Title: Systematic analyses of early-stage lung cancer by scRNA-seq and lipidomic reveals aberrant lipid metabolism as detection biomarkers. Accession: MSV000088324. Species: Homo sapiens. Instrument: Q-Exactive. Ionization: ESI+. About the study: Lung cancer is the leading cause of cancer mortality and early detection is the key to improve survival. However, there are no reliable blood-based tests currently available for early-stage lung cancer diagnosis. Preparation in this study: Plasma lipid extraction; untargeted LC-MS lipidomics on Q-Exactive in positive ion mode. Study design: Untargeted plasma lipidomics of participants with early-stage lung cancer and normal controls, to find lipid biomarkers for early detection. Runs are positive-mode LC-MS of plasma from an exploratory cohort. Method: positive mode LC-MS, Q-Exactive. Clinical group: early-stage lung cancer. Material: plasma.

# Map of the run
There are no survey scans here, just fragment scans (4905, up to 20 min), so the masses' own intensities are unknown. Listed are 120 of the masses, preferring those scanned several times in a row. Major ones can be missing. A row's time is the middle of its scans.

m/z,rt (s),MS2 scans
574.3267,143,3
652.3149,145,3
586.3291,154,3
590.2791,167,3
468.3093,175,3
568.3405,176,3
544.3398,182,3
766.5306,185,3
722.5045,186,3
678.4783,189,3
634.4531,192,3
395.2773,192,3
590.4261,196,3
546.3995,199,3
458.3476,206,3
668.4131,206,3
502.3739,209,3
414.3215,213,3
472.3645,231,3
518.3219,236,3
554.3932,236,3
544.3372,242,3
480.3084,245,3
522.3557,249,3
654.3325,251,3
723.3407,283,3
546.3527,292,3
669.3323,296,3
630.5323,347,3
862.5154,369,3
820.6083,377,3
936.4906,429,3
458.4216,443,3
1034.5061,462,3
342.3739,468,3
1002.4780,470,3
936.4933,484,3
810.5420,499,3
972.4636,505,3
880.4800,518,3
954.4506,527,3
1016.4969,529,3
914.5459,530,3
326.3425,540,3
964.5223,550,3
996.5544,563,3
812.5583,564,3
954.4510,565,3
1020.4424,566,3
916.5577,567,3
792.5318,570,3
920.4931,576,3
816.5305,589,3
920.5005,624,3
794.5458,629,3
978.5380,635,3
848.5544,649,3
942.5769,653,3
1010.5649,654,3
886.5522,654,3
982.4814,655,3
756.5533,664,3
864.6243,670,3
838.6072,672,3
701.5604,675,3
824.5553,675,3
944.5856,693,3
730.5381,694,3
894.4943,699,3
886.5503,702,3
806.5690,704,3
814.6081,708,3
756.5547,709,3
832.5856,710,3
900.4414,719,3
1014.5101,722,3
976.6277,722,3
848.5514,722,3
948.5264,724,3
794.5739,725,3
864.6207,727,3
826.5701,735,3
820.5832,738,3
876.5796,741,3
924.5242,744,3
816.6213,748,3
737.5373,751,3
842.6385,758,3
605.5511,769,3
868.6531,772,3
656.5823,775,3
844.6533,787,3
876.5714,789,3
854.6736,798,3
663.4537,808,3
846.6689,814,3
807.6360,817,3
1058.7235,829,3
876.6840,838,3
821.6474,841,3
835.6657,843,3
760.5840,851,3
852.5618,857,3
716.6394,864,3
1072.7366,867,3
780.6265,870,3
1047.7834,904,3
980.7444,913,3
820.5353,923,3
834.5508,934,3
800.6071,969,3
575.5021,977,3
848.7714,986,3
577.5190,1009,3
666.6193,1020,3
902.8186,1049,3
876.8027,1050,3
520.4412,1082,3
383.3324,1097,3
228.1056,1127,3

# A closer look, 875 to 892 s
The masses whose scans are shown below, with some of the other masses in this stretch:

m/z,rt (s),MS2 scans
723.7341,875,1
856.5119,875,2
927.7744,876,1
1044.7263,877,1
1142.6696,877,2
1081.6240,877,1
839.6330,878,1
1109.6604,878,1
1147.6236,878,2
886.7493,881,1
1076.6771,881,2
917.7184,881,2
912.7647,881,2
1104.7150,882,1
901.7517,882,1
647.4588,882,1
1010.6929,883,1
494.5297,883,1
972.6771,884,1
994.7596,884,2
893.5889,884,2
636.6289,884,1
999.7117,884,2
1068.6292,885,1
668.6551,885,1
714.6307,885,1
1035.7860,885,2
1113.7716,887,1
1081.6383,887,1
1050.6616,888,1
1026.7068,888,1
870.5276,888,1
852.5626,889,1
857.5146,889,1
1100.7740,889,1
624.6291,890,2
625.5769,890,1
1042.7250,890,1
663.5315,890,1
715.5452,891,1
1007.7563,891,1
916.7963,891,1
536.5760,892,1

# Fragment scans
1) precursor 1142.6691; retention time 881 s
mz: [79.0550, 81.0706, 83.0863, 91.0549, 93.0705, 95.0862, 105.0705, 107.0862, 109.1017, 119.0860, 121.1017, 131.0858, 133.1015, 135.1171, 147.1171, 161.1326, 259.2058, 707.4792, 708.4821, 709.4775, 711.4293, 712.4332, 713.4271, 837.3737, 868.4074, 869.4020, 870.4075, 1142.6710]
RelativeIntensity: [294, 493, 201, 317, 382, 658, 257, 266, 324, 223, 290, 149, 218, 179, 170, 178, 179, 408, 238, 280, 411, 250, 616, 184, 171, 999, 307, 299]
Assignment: Low-mass fragments fit 109.1017 C8H13+, 95.0862 C7H11+, 93.0705 C7H9+, 91.0549 C7H7+, 81.0706 C6H9+.

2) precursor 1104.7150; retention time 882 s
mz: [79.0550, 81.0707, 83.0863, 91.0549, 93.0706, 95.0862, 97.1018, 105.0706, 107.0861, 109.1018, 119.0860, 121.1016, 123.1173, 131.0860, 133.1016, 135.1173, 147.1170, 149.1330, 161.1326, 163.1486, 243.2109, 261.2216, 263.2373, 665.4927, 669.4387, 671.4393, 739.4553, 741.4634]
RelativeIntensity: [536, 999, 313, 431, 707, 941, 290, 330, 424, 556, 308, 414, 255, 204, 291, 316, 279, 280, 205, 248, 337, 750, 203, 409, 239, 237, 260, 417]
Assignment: Low-mass fragments fit 109.1018 C8H13+, 95.0862 C7H11+, 93.0706 C7H9+, 81.0707 C6H9+, 79.0550 C6H7+.

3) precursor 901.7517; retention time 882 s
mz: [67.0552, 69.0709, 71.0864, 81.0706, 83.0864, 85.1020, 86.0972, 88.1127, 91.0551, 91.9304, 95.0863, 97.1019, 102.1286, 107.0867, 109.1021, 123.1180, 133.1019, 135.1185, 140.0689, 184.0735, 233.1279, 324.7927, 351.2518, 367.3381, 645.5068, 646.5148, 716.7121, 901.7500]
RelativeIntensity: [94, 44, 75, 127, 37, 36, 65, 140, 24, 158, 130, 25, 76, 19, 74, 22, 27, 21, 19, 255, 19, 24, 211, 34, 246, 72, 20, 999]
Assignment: Low-mass fragments fit 102.1286 C6H16N+, 95.0863 C7H11+, 88.1127 C5H14N+, 81.0706 C6H9+, 67.0552 C5H7+.

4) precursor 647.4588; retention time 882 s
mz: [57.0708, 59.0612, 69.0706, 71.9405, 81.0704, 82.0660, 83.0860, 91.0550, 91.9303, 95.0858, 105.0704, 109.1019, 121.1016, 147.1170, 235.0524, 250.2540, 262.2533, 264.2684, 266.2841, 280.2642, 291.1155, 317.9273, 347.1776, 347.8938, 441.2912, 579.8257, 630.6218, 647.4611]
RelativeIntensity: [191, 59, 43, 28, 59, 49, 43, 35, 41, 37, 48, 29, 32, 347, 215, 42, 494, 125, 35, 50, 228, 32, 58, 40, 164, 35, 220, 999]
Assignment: C42H64O3P+; most likely C42H63O3P as [M+H]+. No structure assigned. Confidence 0.91.

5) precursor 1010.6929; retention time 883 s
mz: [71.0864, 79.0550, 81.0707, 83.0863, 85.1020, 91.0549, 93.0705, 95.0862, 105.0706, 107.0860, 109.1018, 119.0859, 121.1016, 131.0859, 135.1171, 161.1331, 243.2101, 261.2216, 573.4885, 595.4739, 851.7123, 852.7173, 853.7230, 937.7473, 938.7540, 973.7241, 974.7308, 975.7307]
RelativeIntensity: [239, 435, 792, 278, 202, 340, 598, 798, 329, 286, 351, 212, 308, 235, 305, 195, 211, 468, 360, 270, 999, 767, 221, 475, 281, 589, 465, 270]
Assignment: Low-mass fragments fit 109.1018 C8H13+, 95.0862 C7H11+, 93.0705 C7H9+, 81.0707 C6H9+, 79.0550 C6H7+.

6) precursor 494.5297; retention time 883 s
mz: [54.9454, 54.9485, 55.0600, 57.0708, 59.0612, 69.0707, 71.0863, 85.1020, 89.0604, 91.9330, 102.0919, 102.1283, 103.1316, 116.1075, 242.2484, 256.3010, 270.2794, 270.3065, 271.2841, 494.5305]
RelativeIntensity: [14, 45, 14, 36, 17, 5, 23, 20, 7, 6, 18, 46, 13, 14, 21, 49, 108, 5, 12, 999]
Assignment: C33H68NO+; most likely C33H67NO as [M+H]+. No structure assigned. Confidence 0.85.

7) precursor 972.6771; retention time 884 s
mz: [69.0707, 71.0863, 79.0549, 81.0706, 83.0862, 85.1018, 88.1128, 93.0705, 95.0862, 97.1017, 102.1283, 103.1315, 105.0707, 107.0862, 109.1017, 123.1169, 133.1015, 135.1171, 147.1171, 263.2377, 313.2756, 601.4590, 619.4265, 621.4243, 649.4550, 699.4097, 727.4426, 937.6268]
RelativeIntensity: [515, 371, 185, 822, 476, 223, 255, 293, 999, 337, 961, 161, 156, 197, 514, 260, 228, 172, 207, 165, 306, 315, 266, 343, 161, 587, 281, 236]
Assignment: Low-mass fragments fit 109.1017 C8H13+, 102.1283 C6H16N+, 95.0862 C7H11+, 81.0706 C6H9+, 69.0707 C5H9+.

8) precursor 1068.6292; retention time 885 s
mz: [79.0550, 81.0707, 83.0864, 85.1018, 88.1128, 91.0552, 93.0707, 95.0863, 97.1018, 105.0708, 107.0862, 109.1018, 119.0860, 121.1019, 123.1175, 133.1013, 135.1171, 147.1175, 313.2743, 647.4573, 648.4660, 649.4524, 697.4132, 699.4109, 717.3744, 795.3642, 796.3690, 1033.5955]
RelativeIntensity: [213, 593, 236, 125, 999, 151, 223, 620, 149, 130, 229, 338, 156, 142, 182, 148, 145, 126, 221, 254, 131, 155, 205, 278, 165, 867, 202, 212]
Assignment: Precursor loses H2O + NH3 to 1033.5955. Low-mass fragments fit 109.1018 C8H13+, 95.0863 C7H11+, 88.1128 C5H14N+, 83.0864 C6H11+, 81.0707 C6H9+.

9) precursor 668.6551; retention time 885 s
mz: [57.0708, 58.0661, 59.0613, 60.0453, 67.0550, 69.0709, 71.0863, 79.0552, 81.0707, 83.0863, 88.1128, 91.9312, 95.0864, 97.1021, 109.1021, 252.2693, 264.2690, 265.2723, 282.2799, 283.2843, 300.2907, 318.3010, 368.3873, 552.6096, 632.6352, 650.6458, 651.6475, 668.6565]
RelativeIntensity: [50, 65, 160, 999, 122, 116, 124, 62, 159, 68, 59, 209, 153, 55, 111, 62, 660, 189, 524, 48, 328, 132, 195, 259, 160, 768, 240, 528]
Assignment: Precursor loses H2O to 650.6458, 2 H2O to 632.6352. Probably Cer 42:0;O3, C42H85NO4, as [M+H]+. Confidence 0.71.

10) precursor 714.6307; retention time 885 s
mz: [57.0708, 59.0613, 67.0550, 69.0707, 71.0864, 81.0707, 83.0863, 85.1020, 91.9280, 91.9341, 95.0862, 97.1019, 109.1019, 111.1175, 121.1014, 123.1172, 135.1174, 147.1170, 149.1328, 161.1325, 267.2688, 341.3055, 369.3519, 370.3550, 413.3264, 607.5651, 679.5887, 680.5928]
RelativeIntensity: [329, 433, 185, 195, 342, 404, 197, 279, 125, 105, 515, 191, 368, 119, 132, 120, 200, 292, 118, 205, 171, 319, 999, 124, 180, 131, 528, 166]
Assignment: Low-mass fragments fit 109.1019 C8H13+, 95.0862 C7H11+, 81.0707 C6H9+, 71.0864 C5H11+, 59.0613 C2H7N2+.

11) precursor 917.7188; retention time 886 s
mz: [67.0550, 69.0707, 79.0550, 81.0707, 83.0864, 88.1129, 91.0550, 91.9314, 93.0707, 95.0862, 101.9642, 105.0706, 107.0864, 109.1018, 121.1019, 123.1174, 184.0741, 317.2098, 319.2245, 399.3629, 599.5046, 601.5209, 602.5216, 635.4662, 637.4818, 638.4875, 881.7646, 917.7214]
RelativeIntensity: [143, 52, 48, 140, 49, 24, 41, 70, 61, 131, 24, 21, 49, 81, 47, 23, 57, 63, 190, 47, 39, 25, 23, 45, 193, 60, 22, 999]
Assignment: Ion formula probably C57H98NaO7+.

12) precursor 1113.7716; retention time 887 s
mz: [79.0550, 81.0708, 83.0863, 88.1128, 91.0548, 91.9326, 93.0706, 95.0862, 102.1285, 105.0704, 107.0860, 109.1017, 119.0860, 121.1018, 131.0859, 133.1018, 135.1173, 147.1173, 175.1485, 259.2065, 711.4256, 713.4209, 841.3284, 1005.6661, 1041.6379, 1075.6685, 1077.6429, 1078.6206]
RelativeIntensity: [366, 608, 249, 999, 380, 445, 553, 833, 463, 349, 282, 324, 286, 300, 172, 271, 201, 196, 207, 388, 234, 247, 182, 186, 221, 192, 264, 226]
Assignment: Low-mass fragments fit 102.1285 C6H16N+, 95.0862 C7H11+, 93.0706 C7H9+, 88.1128 C5H14N+, 81.0708 C6H9+.

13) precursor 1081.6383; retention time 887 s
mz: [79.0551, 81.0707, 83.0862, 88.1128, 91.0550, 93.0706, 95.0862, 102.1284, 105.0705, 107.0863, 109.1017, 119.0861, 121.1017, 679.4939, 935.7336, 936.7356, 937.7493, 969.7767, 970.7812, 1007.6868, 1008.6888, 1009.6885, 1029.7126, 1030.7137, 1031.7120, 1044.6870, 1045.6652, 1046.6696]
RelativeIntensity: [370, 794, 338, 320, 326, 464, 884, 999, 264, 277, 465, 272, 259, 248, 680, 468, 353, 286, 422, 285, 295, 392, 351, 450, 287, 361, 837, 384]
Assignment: Precursor loses HCl to 1045.6652. Low-mass fragments fit 109.1017 C8H13+, 102.1284 C6H16N+, 95.0862 C7H11+, 93.0706 C7H9+, 81.0707 C6H9+.

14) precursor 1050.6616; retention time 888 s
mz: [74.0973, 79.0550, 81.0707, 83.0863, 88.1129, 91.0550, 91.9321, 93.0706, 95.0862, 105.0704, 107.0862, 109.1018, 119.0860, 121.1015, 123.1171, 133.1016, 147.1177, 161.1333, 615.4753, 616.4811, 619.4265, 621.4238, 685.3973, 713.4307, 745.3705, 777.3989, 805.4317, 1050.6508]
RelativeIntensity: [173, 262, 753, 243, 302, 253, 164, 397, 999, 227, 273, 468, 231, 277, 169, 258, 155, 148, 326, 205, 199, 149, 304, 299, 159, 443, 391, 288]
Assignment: Low-mass fragments fit 109.1018 C8H13+, 95.0862 C7H11+, 93.0706 C7H9+, 88.1129 C5H14N+, 81.0707 C6H9+.

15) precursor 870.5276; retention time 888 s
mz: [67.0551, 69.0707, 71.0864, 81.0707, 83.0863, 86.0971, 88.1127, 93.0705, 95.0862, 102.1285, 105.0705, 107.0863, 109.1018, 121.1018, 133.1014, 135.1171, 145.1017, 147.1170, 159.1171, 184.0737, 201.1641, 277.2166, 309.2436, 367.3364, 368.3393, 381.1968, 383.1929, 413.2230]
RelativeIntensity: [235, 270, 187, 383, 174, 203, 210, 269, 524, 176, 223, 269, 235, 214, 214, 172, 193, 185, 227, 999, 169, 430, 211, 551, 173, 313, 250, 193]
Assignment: Low-mass fragments fit 107.0863 C8H11+, 95.0862 C7H11+, 93.0705 C7H9+, 81.0707 C6H9+, 69.0707 C5H9+.

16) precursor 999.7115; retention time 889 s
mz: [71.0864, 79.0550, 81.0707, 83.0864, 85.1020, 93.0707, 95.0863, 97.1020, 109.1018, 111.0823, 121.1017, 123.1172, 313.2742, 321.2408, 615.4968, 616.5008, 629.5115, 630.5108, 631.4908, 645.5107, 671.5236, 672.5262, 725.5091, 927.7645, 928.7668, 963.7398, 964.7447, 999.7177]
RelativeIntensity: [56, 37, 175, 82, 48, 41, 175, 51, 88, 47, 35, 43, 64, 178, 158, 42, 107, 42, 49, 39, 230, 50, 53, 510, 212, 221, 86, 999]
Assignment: Precursor loses HCl to 963.7398. Low-mass fragments fit 109.1018 C8H13+, 95.0863 C7H11+, 83.0864 C6H11+, 81.0707 C6H9+, 71.0864 C5H11+.

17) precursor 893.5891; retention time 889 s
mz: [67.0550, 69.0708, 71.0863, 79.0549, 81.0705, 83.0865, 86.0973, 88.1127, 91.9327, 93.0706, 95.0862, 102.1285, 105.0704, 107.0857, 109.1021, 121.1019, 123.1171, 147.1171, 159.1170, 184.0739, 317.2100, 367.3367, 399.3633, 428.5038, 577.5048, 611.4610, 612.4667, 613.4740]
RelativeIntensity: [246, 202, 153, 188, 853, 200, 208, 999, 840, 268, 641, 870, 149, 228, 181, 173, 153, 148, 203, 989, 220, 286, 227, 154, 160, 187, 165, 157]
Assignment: Low-mass fragments fit 102.1285 C6H16N+, 95.0862 C7H11+, 93.0706 C7H9+, 88.1127 C5H14N+, 81.0705 C6H9+.

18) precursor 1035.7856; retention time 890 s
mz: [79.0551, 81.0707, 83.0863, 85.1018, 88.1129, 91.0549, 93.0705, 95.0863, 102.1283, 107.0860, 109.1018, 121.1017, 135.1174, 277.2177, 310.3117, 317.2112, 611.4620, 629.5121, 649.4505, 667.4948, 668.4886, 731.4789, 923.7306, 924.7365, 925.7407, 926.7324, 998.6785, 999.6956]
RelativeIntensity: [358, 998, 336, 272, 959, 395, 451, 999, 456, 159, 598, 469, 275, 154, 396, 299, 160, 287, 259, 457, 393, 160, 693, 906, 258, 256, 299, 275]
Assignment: Low-mass fragments fit 121.1017 C9H13+, 109.1018 C8H13+, 95.0863 C7H11+, 88.1129 C5H14N+, 81.0707 C6H9+.

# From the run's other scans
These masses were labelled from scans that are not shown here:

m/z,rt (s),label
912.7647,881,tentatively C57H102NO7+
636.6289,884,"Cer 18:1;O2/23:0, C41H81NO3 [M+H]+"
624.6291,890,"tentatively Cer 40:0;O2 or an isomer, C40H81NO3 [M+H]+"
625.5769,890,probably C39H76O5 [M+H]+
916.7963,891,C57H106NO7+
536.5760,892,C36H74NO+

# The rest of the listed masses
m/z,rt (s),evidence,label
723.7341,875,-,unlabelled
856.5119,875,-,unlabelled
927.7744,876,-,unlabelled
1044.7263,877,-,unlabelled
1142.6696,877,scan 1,unlabelled
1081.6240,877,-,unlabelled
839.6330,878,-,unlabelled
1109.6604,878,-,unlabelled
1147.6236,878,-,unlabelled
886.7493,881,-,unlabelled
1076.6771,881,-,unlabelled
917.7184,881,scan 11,tentatively C57H98NaO7+
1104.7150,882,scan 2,unlabelled
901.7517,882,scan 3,unlabelled
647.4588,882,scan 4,probably C42H63O3P [M+H]+
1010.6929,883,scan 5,unlabelled
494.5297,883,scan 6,probably C33H67NO [M+H]+
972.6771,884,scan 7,unlabelled
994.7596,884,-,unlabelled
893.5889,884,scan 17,unlabelled
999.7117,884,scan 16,unlabelled
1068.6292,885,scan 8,unlabelled
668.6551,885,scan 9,"likely Cer 42:0;O3, C42H85NO4 [M+H]+"
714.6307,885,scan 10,unlabelled
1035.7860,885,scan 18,unlabelled
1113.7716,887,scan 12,unlabelled
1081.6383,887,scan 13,unlabelled
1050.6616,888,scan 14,unlabelled
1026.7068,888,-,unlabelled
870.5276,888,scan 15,unlabelled
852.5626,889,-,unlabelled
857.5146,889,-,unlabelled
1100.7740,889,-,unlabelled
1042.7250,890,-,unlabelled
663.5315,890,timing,probably [M+K]+ of the molecule that gives 625.5769 (C39H76O5)
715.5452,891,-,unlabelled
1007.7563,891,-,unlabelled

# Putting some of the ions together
- At 890 s, 2 masses probably come from one molecule, C39H76O5: 625.5769 [M+H]+ and 663.5315 [M+K]+.